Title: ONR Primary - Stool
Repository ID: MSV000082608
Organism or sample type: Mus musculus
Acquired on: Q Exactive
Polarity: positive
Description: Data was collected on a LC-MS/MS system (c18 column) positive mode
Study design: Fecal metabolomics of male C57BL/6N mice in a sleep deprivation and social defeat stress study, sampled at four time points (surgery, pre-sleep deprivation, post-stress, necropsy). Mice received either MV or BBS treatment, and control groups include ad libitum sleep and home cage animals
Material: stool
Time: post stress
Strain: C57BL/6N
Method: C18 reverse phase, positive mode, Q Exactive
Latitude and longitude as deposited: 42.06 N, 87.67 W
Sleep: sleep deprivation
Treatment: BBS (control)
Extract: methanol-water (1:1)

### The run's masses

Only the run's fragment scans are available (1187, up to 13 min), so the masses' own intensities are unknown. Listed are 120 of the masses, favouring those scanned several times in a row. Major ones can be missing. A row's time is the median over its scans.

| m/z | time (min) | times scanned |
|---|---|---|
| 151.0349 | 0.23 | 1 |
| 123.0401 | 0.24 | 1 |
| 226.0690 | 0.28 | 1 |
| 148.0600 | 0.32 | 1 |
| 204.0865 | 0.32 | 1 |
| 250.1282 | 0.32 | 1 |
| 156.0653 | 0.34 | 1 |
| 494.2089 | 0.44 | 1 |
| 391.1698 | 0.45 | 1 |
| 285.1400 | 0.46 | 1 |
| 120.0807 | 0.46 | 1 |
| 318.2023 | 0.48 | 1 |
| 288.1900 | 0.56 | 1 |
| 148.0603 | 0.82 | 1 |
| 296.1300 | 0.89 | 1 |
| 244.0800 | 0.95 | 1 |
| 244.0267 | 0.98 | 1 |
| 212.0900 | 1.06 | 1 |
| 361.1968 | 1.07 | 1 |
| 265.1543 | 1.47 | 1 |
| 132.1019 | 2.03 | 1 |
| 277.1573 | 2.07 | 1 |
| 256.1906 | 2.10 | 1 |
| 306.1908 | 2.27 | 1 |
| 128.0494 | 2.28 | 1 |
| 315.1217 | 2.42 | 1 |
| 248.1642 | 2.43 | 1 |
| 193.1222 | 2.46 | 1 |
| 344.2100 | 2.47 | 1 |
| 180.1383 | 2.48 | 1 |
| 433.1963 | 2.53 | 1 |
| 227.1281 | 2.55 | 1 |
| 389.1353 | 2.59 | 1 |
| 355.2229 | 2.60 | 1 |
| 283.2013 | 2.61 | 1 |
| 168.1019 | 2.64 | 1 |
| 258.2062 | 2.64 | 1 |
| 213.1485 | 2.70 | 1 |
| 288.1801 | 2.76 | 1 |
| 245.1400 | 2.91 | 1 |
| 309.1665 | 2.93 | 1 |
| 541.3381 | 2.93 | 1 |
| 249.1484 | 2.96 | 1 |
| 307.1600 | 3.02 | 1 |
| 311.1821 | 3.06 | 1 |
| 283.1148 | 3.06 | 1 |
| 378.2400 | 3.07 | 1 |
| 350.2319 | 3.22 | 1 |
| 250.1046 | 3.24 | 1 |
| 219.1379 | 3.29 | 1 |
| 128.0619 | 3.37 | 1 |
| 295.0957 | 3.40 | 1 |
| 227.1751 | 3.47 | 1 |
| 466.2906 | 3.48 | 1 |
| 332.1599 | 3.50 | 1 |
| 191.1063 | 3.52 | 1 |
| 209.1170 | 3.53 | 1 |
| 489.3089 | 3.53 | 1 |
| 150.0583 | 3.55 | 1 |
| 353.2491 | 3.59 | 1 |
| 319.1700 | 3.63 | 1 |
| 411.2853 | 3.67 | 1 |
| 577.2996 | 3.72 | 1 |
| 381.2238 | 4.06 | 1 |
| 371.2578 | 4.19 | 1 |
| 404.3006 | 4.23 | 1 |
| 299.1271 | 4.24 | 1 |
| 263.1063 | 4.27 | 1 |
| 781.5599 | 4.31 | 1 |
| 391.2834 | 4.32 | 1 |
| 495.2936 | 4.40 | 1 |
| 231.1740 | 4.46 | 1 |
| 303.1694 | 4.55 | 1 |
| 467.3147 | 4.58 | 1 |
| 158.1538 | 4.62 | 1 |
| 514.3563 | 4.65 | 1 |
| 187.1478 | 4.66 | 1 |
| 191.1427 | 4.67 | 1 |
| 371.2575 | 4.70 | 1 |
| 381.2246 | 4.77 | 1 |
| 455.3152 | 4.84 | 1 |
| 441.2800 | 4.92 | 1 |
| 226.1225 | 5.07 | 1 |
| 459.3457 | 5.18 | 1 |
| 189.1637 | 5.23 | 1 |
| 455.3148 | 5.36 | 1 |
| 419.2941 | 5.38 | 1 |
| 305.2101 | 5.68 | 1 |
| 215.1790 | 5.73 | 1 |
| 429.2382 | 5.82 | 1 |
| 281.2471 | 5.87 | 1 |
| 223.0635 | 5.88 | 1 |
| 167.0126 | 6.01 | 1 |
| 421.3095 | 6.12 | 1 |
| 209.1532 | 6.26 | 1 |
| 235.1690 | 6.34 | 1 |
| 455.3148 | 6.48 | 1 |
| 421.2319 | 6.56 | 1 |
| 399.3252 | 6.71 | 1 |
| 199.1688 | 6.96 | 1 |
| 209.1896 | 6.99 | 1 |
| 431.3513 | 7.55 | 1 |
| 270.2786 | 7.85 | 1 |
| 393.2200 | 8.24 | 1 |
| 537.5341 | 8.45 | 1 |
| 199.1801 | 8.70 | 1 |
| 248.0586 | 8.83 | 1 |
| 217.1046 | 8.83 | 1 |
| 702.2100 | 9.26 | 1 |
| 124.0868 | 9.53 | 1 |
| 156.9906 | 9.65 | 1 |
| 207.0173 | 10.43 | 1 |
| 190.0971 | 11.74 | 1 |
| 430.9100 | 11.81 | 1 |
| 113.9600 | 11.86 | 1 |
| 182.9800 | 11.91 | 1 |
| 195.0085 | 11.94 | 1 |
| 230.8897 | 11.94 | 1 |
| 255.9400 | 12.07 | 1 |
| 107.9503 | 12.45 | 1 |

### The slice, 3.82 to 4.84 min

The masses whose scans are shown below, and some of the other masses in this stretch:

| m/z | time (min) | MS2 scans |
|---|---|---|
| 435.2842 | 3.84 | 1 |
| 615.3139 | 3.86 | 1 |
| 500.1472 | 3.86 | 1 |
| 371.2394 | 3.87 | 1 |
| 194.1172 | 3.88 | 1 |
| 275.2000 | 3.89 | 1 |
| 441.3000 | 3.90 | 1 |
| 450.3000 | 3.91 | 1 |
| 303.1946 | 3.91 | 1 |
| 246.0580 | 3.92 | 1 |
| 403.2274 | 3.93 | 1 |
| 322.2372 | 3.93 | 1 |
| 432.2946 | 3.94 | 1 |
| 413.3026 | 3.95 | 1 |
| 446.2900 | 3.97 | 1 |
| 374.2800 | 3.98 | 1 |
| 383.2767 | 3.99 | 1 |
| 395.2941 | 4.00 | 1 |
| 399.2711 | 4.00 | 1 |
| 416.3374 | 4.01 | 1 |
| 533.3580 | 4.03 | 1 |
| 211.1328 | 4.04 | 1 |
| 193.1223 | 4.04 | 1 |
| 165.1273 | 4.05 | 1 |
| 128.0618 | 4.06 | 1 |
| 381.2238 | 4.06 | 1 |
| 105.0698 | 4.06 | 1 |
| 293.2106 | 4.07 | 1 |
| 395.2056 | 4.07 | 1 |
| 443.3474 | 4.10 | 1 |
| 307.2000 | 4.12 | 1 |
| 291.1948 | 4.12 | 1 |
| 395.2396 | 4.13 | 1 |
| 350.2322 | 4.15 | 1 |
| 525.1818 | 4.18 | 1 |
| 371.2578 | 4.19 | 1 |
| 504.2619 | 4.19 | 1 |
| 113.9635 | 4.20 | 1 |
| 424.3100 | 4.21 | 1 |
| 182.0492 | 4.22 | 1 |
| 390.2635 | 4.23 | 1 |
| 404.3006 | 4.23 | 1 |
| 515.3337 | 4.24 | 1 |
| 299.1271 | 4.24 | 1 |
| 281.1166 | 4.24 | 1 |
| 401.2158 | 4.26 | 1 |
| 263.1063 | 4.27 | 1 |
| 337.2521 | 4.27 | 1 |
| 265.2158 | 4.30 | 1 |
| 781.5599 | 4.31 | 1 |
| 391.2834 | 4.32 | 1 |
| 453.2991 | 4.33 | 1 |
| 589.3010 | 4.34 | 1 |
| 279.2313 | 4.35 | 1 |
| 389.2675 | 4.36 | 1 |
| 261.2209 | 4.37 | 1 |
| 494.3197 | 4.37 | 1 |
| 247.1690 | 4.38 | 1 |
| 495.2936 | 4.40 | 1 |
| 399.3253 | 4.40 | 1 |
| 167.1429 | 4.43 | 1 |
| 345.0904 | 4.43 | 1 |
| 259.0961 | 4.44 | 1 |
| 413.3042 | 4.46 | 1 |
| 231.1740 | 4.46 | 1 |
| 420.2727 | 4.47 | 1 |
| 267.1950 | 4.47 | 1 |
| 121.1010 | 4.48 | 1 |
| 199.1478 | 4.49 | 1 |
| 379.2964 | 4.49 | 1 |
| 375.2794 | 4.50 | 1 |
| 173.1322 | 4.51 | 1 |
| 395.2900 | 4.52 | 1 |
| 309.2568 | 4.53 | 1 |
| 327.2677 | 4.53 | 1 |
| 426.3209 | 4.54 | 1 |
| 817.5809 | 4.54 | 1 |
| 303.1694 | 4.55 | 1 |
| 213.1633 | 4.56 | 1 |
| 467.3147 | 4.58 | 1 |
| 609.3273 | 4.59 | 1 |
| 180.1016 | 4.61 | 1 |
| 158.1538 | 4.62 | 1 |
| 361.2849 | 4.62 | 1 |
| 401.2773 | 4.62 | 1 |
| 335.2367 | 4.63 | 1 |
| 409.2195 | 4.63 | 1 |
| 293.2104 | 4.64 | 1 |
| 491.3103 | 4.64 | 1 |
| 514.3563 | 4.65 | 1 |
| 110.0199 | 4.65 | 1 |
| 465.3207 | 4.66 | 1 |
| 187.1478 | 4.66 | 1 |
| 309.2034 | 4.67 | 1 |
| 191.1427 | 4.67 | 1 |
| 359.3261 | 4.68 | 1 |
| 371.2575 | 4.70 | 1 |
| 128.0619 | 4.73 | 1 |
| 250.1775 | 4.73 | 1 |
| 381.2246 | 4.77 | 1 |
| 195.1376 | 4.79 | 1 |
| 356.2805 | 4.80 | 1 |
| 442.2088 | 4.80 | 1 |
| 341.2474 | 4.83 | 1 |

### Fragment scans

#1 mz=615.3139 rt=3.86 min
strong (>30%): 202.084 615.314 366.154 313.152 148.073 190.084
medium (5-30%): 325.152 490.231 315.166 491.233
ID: Tentatively Urobilinogen, CCC1=C(C)C(Cc2[nH]c(Cc3[nH]c(CC4NC(=O)C(C)=C4CC)c(C)c3CCC(=O)O)c(CCC(=O)O)c2C)NC1=O (C33H44N4O6, [M+Na]+). Likely class: Tetrapyrroles and derivatives.
Fragment ions:
- m/z 148.073 C7H11NNaO+
- m/z 190.084 C9H13NNaO2+
- m/z 202.084 C10H13NNaO2+
- m/z 313.152 C16H22N2NaO3+
- m/z 315.166 C13H23N4O5+
- m/z 325.152 C17H22N2NaO3+
- m/z 490.231 C26H33N3NaO5+
- m/z 491.233 C32H31N2O3+
- m/z 615.314 C33H44N4NaO6+ precursor
Possible structures for C33H44N4O6 [M+Na]+ (probability):
- 0.64 Urobilinogen, CCC1=C(C)C(Cc2[nH]c(Cc3[nH]c(CC4NC(=O)C(C)=C4CC)c(C)c3CCC(=O)O)c(CCC(=O)O)c2C)NC1=O
- 0.04 CCC1=C(C)C(Cc2[nH]c(Cc3[nH]c(CC4NC(=O)C(CC)=C4C)c(C)c3CCC(=O)O)c(CCC(=O)O)c2C)NC1=O
- 0.32 none of these

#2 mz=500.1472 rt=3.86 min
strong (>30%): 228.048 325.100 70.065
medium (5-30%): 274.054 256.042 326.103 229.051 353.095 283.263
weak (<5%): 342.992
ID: Fragments with one fitting formula: 70.065 C4H8N+. Often a marker: 70.065 (proline immonium); isomers are possible. Ranked ion formulas (unconfirmed): C24H26N3O7S+ 0.27. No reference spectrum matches.

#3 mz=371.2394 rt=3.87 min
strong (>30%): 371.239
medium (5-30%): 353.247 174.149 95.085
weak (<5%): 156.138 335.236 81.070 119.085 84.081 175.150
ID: Fragments with one fitting formula: 174.149 C9H20NO2+, 119.085 C9H11+, 95.085 C7H11+, 84.081 C5H10N+, 81.070 C6H9+. Often a marker: 84.081 (lysine or pipecolate immonium); isomers are possible. No formula scored well. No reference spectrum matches.

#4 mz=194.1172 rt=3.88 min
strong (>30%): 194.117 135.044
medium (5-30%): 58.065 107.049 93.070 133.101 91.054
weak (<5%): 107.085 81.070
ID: Ion formula C11H16NO2+; adduct and structure open.
Fragment ions:
- m/z 58.065 C3H8N+
- m/z 81.070 C6H9+
- m/z 91.054 C7H7+
- m/z 93.070 C7H9+
- m/z 107.049 C7H7O+ (loss of C4H9NO)
- m/z 107.085 C8H11+ (loss of C3H5NO2)
- m/z 133.101 C10H13+ (loss of CH3NO2)
- m/z 135.044 C8H7O2+ (loss of C3H9N)
- m/z 194.117 C11H16NO2+ precursor

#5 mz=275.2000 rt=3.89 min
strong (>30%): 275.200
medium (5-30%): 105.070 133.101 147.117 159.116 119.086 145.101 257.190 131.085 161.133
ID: Ion formula C18H27O2+; adduct and structure open. Likely class: Fatty Acyls.
Fragment ions:
- m/z 105.070 C8H9+
- m/z 119.086 C9H11+
- m/z 131.085 C10H11+
- m/z 133.101 C10H13+
- m/z 145.101 C11H13+
- m/z 147.117 C11H15+
- m/z 159.116 C12H15+
- m/z 161.133 C12H17+
- m/z 257.190 C18H25O+ (loss of H2O)
- m/z 275.200 C18H27O2+ precursor

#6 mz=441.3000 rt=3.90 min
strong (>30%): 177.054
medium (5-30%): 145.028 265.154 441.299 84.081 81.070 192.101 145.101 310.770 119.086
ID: Fragments with one fitting formula: 145.101 C11H13+, 119.086 C9H11+, 84.081 C5H10N+, 81.070 C6H9+. No formula scored well. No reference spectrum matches.

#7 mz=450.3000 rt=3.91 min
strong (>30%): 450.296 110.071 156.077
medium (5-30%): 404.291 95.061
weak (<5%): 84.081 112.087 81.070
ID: Fragments with one fitting formula: 156.077 C6H10N3O2+, 112.087 C5H10N3+, 110.071 C5H8N3+, 95.061 C5H7N2+, 84.081 C5H10N+. Often a marker: 110.071 (histidine immonium); isomers are possible. No formula scored well. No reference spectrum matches.

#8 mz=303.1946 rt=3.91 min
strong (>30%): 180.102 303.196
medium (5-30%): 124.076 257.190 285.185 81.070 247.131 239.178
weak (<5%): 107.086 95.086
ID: Ion formula C19H27O3+; adduct and structure open. This scan alone may not settle the call. Much of the strong signal is not assigned to this ion.

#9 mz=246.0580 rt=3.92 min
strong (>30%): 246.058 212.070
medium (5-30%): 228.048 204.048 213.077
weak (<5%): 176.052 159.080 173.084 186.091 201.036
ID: Ion C13H12NO2S+, likely [M+H]+ of C13H11NO2S; structure open.
Fragment ions:
- m/z 159.080 C11H11O+ (loss of C2HNOS)
- m/z 176.052 C10H10NS+ (loss of C3H2O2)
- m/z 186.091 C12H12NO+ (loss of COS)
- m/z 201.036 C12H9OS+ (loss of CH3NO)
- m/z 204.048 C11H10NOS+ (loss of C2H2O)
- m/z 212.070 C13H10NO2+ (loss of H2S)
- m/z 228.048 C13H10NOS+ (loss of H2O)
- m/z 246.058 C13H12NO2S+ precursor

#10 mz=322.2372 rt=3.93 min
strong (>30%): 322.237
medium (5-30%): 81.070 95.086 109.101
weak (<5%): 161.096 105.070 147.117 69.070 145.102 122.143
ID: Ion formula C19H32NO3+; adduct and structure open.
Fragment ions:
- m/z 69.070 C5H9+
- m/z 81.070 C6H9+
- m/z 95.086 C7H11+
- m/z 105.070 C8H9+
- m/z 109.101 C8H13+
- m/z 145.102 C11H13+
- m/z 147.117 C11H15+
- m/z 161.096 C11H13O+
- m/z 322.237 C19H32NO3+ precursor

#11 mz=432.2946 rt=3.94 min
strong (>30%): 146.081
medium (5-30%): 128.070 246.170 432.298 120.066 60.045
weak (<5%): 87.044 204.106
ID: Best ion formula, uncertain: C22H42NO7+. This scan alone may not settle the call.
Fragment ions:
- m/z 60.045 C2H6NO+
- m/z 87.044 C4H7O2+
- m/z 120.066 C4H10NO3+
- m/z 128.070 C6H10NO2+
- m/z 146.081 C6H12NO3+
- m/z 246.170 C12H24NO4+
- m/z 432.298 C22H42NO7+ precursor

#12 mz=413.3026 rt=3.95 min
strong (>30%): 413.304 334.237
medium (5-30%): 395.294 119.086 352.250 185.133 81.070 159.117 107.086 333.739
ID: Best ion formula, uncertain: C27H41O3+. This scan alone may not settle the call.

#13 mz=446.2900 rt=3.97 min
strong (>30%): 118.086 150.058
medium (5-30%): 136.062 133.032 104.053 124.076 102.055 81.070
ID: Fragments with one fitting formula: 136.062 C5H6N5+, 124.076 C7H10NO+, 118.086 C5H12NO2+, 102.055 C4H8NO2+, 81.070 C6H9+. Often a marker: 136.062 (protonated adenine); isomers are possible. No formula scored well. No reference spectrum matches.

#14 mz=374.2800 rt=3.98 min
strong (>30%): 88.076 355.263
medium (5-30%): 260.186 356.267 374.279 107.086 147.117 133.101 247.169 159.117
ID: Ranked ion formulas (unconfirmed): C22H36N3O2+ 0.86. Top candidate: [M+H]+ of C22H35N3O2. Assuming C22H36N3O2+: peaks explained: 247.169 C16H23O2+, 159.117 C12H15+, 147.117 C11H15+, 133.101 C10H13+, 107.086 C8H11+, 88.076 C4H10NO+. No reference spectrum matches.

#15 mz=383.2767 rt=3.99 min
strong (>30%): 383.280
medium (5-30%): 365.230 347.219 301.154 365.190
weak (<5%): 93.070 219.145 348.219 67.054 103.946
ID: Best ion formula, uncertain: C22H39O5+. Another ion of the same compound would help confirm this.

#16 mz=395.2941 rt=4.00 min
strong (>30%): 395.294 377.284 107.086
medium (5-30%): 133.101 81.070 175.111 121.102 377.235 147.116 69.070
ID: Formula only (level 4): ion C27H39O2+; adduct uncertain.
Fragment ions:
- m/z 69.070 C5H9+
- m/z 81.070 C6H9+
- m/z 107.086 C8H11+
- m/z 121.102 C9H13+
- m/z 133.101 C10H13+
- m/z 147.116 C11H15+
- m/z 175.111 C12H15O+
- m/z 377.284 C27H37O+ (loss of H2O)
- m/z 395.294 C27H39O2+ precursor

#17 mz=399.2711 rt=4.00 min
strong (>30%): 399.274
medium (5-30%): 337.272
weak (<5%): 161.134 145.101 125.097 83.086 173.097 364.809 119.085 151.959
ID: Fragments with one fitting formula: 145.101 C11H13+, 119.085 C9H11+, 83.086 C6H11+. No formula scored well. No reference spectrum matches.

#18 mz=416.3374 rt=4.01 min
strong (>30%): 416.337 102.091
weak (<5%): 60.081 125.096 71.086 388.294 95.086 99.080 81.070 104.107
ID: Best ion formula, uncertain: C23H46NO5+.
Fragment ions:
- m/z 60.081 C3H10N+
- m/z 71.086 C5H11+
- m/z 81.070 C6H9+
- m/z 95.086 C7H11+
- m/z 99.080 C6H11O+
- m/z 102.091 C5H12NO+
- m/z 104.107 C5H14NO+
- m/z 125.096 C8H13O+
- m/z 416.337 C23H46NO5+ precursor

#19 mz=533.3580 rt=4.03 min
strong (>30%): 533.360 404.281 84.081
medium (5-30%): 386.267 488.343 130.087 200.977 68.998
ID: Best ion formula, uncertain: C30H49N2O6+.
Fragment ions:
- m/z 68.998 C3HO2+
- m/z 84.081 C5H10N+
- m/z 130.087 C6H12NO2+
- m/z 386.267 C24H36NO3+
- m/z 404.281 C24H38NO4+
- m/z 533.360 C30H49N2O6+ precursor

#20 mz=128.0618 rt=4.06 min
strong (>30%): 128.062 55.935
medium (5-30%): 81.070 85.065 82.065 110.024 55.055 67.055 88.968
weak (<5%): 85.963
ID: Likely inorganic or metal-containing ion. This scan alone may not settle the call.

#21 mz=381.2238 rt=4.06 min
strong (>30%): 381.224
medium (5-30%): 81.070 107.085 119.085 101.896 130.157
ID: Best ion formula, uncertain: C19H34NaO6+. Another ion of the same compound would help confirm this.
Fragment ions:
- m/z 81.070 C6H9+
- m/z 107.085 C8H11+
- m/z 119.085 C9H11+
- m/z 381.224 C19H34NaO6+ precursor

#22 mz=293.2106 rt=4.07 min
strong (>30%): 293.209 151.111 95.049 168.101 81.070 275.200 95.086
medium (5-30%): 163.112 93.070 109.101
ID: Neutral losses: H2O to 275.200. Fragments with one fitting formula: 163.112 C11H15O+, 109.101 C8H13+, 95.086 C7H11+, 95.049 C6H7O+, 93.070 C7H9+, 81.070 C6H9+. No formula scored well. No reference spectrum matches.

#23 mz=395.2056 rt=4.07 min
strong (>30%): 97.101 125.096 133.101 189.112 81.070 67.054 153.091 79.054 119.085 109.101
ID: Fragments with one fitting formula: 153.091 C9H13O2+, 133.101 C10H13+, 125.096 C8H13O+, 119.085 C9H11+, 109.101 C8H13+, 97.101 C7H13+, 81.070 C6H9+, 79.054 C6H7+, 67.054 C5H7+. No formula scored well. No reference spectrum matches.

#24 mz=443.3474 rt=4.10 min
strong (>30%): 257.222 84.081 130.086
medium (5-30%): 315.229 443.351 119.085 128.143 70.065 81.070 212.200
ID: Ion C24H47N2O5+, likely [M+H]+ of C24H46N2O5; structure open. Likely class: Carboxylic acids and derivatives. This scan alone may not settle the call.
Fragment ions:
- m/z 70.065 C4H8N+
- m/z 81.070 C6H9+
- m/z 84.081 C5H10N+
- m/z 119.085 C9H11+
- m/z 128.143 C8H18N+
- m/z 130.086 C6H12NO2+
- m/z 212.200 C13H26NO+
- m/z 257.222 C14H29N2O2+
- m/z 315.229 C16H31N2O4+
- m/z 443.351 C24H47N2O5+ precursor

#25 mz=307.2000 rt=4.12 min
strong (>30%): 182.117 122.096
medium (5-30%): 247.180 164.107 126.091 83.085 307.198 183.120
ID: Best ion formula, uncertain: C17H27N2O3+.
Fragment ions:
- m/z 83.085 C6H11+
- m/z 122.096 C8H12N+
- m/z 126.091 C7H12NO+
- m/z 164.107 C10H14NO+
- m/z 182.117 C10H16NO2+
- m/z 247.180 C15H23N2O+ (loss of C2H4O2)
- m/z 307.198 C17H27N2O3+ precursor

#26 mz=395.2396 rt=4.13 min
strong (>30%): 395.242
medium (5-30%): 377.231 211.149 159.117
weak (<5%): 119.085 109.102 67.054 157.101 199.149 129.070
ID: Fragments with one fitting formula: 159.117 C12H15+, 157.101 C12H13+, 129.070 C10H9+, 119.085 C9H11+, 109.102 C8H13+, 67.054 C5H7+. No formula scored well. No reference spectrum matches.

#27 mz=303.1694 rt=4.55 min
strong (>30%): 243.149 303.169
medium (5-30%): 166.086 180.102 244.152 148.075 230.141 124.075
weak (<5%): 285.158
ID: [M+H]+ of C17H22N2O3; a weak lead is CCC1=C(C)C(=O)NC1=Cc1[nH]c(C)c(CCC(=O)O)c1C or something close to it. Likely class: Tetrapyrroles and derivatives.
Fragment ions:
- m/z 124.075 C7H10NO+
- m/z 148.075 C9H10NO+
- m/z 166.086 C9H12NO2+
- m/z 180.102 C10H14NO2+
- m/z 243.149 C15H19N2O+ (loss of C2H4O2)
- m/z 303.169 C17H23N2O3+ precursor
Possible structures for C17H22N2O3 [M+H]+ (probability):
- 0.29 CCC1=C(C)C(=O)NC1=Cc1[nH]c(C)c(CCC(=O)O)c1C
- 0.05 CCC1=C(CC)C(=Cc2[nH]cc(CCC(=O)O)c2C)NC1=O
- 0.04 CCC1=C(C)C(=O)NC1=Cc1cc(C)c(CCCC(=O)O)[nH]1
- 0.62 none of these

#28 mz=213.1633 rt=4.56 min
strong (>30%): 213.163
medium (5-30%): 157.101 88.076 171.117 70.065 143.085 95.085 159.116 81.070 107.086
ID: Neutral losses: C3H6 to 171.117, C4H8 to 157.101. Fragments with one fitting formula: 171.117 C13H15+, 157.101 C12H13+, 143.085 C11H11+, 107.086 C8H11+, 95.085 C7H11+, 81.070 C6H9+. No formula scored well. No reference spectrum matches.

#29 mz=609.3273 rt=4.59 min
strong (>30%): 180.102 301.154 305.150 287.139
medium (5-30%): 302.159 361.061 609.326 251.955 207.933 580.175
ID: Ion C33H45N4O7+, likely [M+H]+ of C33H44N4O7; structure open. Likely class: Tetrapyrroles and derivatives. This scan alone may not settle the call.
Fragment ions:
- m/z 180.102 C10H14NO2+
- m/z 287.139 C16H19N2O3+
- m/z 301.154 C17H21N2O3+
- m/z 305.150 C16H21N2O4+
- m/z 609.326 C33H45N4O7+ precursor
Possible structures for C33H44N4O7 [M+H]+ (probability):
- 0.11 C=CC1=C(C)C(Cc2[nH]c(Cc3[nH]c(CC4NC(=O)C(C)C4CCO)c(C)c3CCC(=O)O)c(CCC(=O)O)c2C)NC1=O
- 0.89 none of these

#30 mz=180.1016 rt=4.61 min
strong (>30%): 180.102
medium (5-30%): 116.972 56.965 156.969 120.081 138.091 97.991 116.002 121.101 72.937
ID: Ion formula C10H14NO2+; adduct and structure open.

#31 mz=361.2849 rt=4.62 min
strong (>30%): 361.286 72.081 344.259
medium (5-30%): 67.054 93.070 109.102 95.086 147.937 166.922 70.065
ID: Tentatively the lipid FA 18:5;O amide of putrescine (C22H36N2O2, [M+H]+).
Fragment ions:
- m/z 67.054 C5H7+
- m/z 70.065 C4H8N+
- m/z 72.081 C4H10N+
- m/z 93.070 C7H9+
- m/z 95.086 C7H11+
- m/z 109.102 C8H13+
- m/z 344.259 C22H34NO2+ (loss of NH3)
- m/z 361.286 C22H37N2O2+ precursor

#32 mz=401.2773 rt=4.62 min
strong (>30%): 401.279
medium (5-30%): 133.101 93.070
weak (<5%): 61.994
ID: Best ion formula, uncertain: C22H38N2NaO3+. Another ion of the same compound would help confirm this.
Fragment ions:
- m/z 93.070 C7H9+
- m/z 133.101 C10H13+
- m/z 401.279 C22H38N2NaO3+ precursor

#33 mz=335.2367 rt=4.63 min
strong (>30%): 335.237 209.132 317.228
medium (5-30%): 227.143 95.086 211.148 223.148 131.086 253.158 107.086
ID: Best ion formula, uncertain: C24H31O+.
Fragment ions:
- m/z 95.086 C7H11+
- m/z 107.086 C8H11+
- m/z 131.086 C10H11+
- m/z 209.132 C16H17+
- m/z 211.148 C16H19+
- m/z 223.148 C17H19+
- m/z 227.143 C16H19O+
- m/z 253.158 C18H21O+ (loss of C6H10)
- m/z 335.237 C24H31O+ precursor

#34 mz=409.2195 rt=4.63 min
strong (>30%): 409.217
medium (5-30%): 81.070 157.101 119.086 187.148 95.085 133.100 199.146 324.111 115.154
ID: Best ion formula, uncertain: C20H34NaO7+. Another ion of the same compound would help confirm this.
Fragment ions:
- m/z 81.070 C6H9+
- m/z 95.085 C7H11+
- m/z 119.086 C9H11+
- m/z 157.101 C12H13+
- m/z 187.148 C14H19+
- m/z 409.217 C20H34NaO7+ precursor

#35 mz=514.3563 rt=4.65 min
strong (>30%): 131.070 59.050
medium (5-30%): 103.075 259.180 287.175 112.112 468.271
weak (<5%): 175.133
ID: Ion C24H52NO10+, likely [M+NH4]+ of C24H48O10; structure open.
Fragment ions:
- m/z 59.050 C3H7O+
- m/z 103.075 C5H11O2+
- m/z 131.070 C6H11O3+
- m/z 175.133 C9H19O3+
Possible structures for C24H48O10 [M+NH4]+ (probability):
- 0.12 CC(O)COC(C)COC(C)COC(C)COC(C)COC(C)COC(C)COC(C)C(=O)O (in silico)
- 0.05 CC(O)COC(C)COC(C)COC(C)COC(C)COC(C)COC(C)COCCC(=O)O
- 0.03 CC(O)COC(C)COC(C)COC(C)C(=O)OC(C)COC(C)COC(C)COC(C)CO
- 0.80 none of these

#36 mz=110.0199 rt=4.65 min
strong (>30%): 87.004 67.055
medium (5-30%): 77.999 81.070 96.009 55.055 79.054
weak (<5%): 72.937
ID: No formula scored well. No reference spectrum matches.

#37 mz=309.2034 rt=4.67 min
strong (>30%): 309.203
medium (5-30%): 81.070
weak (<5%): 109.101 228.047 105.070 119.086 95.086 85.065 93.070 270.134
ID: Best ion formula, uncertain: C16H30NaO4+. This scan alone may not settle the call.
Fragment ions:
- m/z 81.070 C6H9+
- m/z 85.065 C5H9O+
- m/z 93.070 C7H9+
- m/z 95.086 C7H11+
- m/z 105.070 C8H9+
- m/z 109.101 C8H13+
- m/z 119.086 C9H11+
- m/z 309.203 C16H30NaO4+ precursor

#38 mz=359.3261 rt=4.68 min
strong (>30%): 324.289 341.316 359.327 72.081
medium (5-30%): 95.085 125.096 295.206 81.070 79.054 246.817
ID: Ion C20H43N2O3+, likely [M+H]+ of C20H42N2O3; structure open. Likely class: Fatty Acyls.
Fragment ions:
- m/z 72.081 C4H10N+
- m/z 79.054 C6H7+
- m/z 81.070 C6H9+
- m/z 95.085 C7H11+
- m/z 125.096 C8H13O+
- m/z 324.289 C20H38NO2+ (loss of H2O + NH3)
- m/z 341.316 C20H41N2O2+ (loss of H2O)
- m/z 359.327 C20H43N2O3+ precursor
Possible structures for C20H42N2O3 [M+H]+ (probability):
- 0.07 NCCCCNC(=O)CCCCCCCCC(O)CCCCCCO (in silico)
- 0.06 NCCCCNC(=O)CCCCCCCC(O)CCCCCCCO (in silico)
- 0.87 none of these

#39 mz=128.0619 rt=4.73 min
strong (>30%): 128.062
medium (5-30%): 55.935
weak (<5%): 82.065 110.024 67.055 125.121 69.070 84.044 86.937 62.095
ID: Likely inorganic or metal-containing ion. This scan alone may not settle the call.

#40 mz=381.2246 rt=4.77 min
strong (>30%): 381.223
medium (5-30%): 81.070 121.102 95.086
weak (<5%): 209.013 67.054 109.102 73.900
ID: Best ion formula, uncertain: C19H34NaO6+. Another ion of the same compound would help confirm this.
Fragment ions:
- m/z 67.054 C5H7+
- m/z 81.070 C6H9+
- m/z 95.086 C7H11+
- m/z 109.102 C8H13+
- m/z 121.102 C9H13+
- m/z 381.223 C19H34NaO6+ precursor

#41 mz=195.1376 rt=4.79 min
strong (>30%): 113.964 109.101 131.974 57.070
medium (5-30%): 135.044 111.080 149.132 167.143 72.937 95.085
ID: Ion C12H19O2+, likely [M+H]+ of C12H18O2; structure open.
Fragment ions:
- m/z 57.070 C4H9+
- m/z 95.085 C7H11+
- m/z 109.101 C8H13+ (loss of C4H6O2)
- m/z 111.080 C7H11O+ (loss of C5H8O)
- m/z 149.132 C11H17+ (loss of CH2O2)
- m/z 167.143 C11H19O+ (loss of CO)

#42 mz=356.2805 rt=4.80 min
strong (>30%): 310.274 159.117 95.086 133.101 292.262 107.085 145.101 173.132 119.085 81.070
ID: Ion C20H38NO4+, likely [M+H]+ of C20H37NO4; structure open. This scan alone may not settle the call.
Fragment ions:
- m/z 81.070 C6H9+
- m/z 95.086 C7H11+
- m/z 107.085 C8H11+
- m/z 119.085 C9H11+
- m/z 133.101 C10H13+
- m/z 145.101 C11H13+
- m/z 159.117 C12H15+
- m/z 173.132 C13H17+
- m/z 310.274 C19H36NO2+ (loss of CH2O2)
Possible structures for C20H37NO4 [M+H]+ (probability):
- 0.06 18-(carboxymethylamino)octadec-9-enoic acid, O=C(O)CCCCCCCC=CCCCCCCCCNCC(=O)O
- 0.05 NC(CCCCCCCCC=CCCCCCCCC(=O)O)C(=O)O (in silico)
- 0.89 none of these

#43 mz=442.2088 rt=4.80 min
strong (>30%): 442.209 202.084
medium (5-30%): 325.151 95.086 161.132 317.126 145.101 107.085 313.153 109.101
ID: Best ion formula, uncertain: C25H29N3NaO3+.
Fragment ions:
- m/z 95.086 C7H11+
- m/z 107.085 C8H11+
- m/z 109.101 C8H13+
- m/z 145.101 C11H13+
- m/z 161.132 C12H17+
- m/z 202.084 C10H13NNaO2+
- m/z 313.153 C16H22N2NaO3+
- m/z 317.126 C18H18N2NaO2+
- m/z 325.151 C17H22N2NaO3+
- m/z 442.209 C25H29N3NaO3+ precursor

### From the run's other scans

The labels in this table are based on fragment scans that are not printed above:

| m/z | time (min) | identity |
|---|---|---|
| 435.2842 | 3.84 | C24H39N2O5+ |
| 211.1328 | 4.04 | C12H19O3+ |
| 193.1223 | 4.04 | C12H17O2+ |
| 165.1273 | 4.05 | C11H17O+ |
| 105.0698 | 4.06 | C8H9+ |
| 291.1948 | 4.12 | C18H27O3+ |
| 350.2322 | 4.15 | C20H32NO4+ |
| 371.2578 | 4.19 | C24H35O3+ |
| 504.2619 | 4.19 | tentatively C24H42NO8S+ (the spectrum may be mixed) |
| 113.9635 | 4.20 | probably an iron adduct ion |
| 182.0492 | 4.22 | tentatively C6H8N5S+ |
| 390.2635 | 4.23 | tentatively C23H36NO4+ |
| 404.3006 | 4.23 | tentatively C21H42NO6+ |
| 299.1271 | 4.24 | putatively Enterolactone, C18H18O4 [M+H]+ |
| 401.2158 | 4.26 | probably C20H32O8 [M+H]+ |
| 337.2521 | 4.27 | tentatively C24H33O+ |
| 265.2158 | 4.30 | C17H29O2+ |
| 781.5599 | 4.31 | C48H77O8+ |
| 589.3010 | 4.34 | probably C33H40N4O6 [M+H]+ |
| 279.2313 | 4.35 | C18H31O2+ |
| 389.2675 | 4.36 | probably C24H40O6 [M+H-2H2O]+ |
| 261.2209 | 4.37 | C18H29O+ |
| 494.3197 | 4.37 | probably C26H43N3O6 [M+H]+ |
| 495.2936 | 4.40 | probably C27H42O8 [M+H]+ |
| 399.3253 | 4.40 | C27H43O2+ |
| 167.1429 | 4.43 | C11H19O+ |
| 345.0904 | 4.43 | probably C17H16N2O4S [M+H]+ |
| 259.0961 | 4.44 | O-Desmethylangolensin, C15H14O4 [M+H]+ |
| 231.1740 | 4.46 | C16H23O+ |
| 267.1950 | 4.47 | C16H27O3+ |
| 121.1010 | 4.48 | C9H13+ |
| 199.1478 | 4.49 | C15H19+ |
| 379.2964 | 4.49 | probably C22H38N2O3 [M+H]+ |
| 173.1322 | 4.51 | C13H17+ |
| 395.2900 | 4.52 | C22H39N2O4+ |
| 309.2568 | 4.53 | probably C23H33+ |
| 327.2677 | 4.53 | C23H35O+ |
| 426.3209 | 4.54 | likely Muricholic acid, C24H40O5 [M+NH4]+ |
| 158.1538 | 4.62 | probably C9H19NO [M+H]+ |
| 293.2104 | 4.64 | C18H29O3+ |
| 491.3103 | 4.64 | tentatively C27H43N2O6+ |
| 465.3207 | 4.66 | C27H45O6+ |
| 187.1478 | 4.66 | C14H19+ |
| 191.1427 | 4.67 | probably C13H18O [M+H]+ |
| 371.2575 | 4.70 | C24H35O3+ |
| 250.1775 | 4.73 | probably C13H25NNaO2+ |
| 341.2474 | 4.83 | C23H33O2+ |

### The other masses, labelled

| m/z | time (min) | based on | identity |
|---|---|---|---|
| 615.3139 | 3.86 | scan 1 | tentatively Urobilinogen, C33H44N4O6 [M+Na]+ |
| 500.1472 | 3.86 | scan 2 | unlabelled |
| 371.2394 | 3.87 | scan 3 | unlabelled |
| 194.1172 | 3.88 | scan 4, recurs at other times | C11H16NO2+ (perhaps background, or a peak's tail) |
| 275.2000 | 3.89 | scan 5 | C18H27O2+ |
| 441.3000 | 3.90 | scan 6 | unlabelled |
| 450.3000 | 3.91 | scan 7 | unlabelled |
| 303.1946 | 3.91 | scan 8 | probably C19H27O3+ (the spectrum may be mixed) |
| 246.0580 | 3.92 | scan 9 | probably C13H11NO2S [M+H]+ |
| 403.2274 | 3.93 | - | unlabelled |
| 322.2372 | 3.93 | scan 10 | C19H32NO3+ |
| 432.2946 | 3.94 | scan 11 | tentatively C22H42NO7+ |
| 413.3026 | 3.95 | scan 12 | tentatively C27H41O3+ |
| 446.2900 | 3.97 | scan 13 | unlabelled |
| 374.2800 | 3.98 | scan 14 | unlabelled |
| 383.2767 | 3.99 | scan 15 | tentatively C22H39O5+ |
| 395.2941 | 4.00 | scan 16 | C27H39O2+ |
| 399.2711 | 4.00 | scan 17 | unlabelled |
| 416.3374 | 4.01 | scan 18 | tentatively C23H46NO5+ |
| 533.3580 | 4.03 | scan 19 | tentatively C30H49N2O6+ |
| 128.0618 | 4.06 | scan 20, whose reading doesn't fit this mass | unlabelled |
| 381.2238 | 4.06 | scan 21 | tentatively C19H34NaO6+ |
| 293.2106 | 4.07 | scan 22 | unlabelled |
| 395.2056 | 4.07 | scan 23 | unlabelled |
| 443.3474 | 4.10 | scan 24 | probably C24H46N2O5 [M+H]+ |
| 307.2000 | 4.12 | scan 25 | tentatively C17H27N2O3+ |
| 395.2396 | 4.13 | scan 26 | unlabelled |
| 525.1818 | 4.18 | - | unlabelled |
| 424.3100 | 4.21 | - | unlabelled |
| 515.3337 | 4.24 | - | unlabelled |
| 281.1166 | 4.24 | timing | probably [M+H-H2O]+ of the molecule that gives 299.1271 (putatively Enterolactone) |
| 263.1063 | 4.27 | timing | probably [M+H-2H2O]+ of the molecule that gives 299.1271 (putatively Enterolactone) |
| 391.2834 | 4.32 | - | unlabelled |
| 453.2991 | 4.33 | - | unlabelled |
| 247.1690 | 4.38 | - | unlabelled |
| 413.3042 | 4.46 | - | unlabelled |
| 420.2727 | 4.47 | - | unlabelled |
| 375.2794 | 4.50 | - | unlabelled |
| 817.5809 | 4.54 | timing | probably [2M+H]+ of the molecule that gives 426.3209 (likely Muricholic acid) |
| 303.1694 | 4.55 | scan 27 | tentatively CCC1=C(C)C(=O)NC1=Cc1[nH]c(C)c(CCC(=O)O)c1C or an isomer, C17H22N2O3 [M+H]+ |
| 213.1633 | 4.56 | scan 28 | unlabelled |
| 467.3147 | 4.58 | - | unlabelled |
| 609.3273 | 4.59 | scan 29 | probably C33H44N4O7 [M+H]+ |
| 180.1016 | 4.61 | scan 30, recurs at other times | probably C10H14NO2+ (perhaps background, or a peak's tail) |
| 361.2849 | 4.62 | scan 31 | tentatively FA 18:5;O amide of putrescine, C22H36N2O2 [M+H]+ |
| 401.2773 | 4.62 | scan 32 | tentatively C22H38N2NaO3+ |
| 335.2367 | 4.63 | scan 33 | tentatively C24H31O+ |
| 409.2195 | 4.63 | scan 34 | tentatively C20H34NaO7+ |
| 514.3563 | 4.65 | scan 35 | probably C24H48O10 [M+NH4]+ |
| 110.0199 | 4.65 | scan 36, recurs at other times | unlabelled (perhaps background, or a peak's tail) |
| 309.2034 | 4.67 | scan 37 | tentatively C16H30NaO4+ |
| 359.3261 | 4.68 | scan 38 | probably C20H42N2O3 [M+H]+ |
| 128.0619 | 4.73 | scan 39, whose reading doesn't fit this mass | unlabelled |
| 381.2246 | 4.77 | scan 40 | tentatively C19H34NaO6+ |
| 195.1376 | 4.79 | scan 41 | probably C12H18O2 [M+H]+ |
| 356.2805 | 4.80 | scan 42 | probably C20H37NO4 [M+H]+ |
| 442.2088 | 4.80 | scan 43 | tentatively C25H29N3NaO3+ |

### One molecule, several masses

- At 4.24 min, 3 masses probably come from one molecule, putatively Enterolactone (C18H18O4): 299.1271 [M+H]+, 281.1166 [M+H-H2O]+ and 263.1063 [M+H-2H2O]+.
- At 4.54 min, 2 masses probably come from one molecule, likely Muricholic acid (C24H40O5): 426.3209 [M+NH4]+ and 817.5809 [2M+H]+.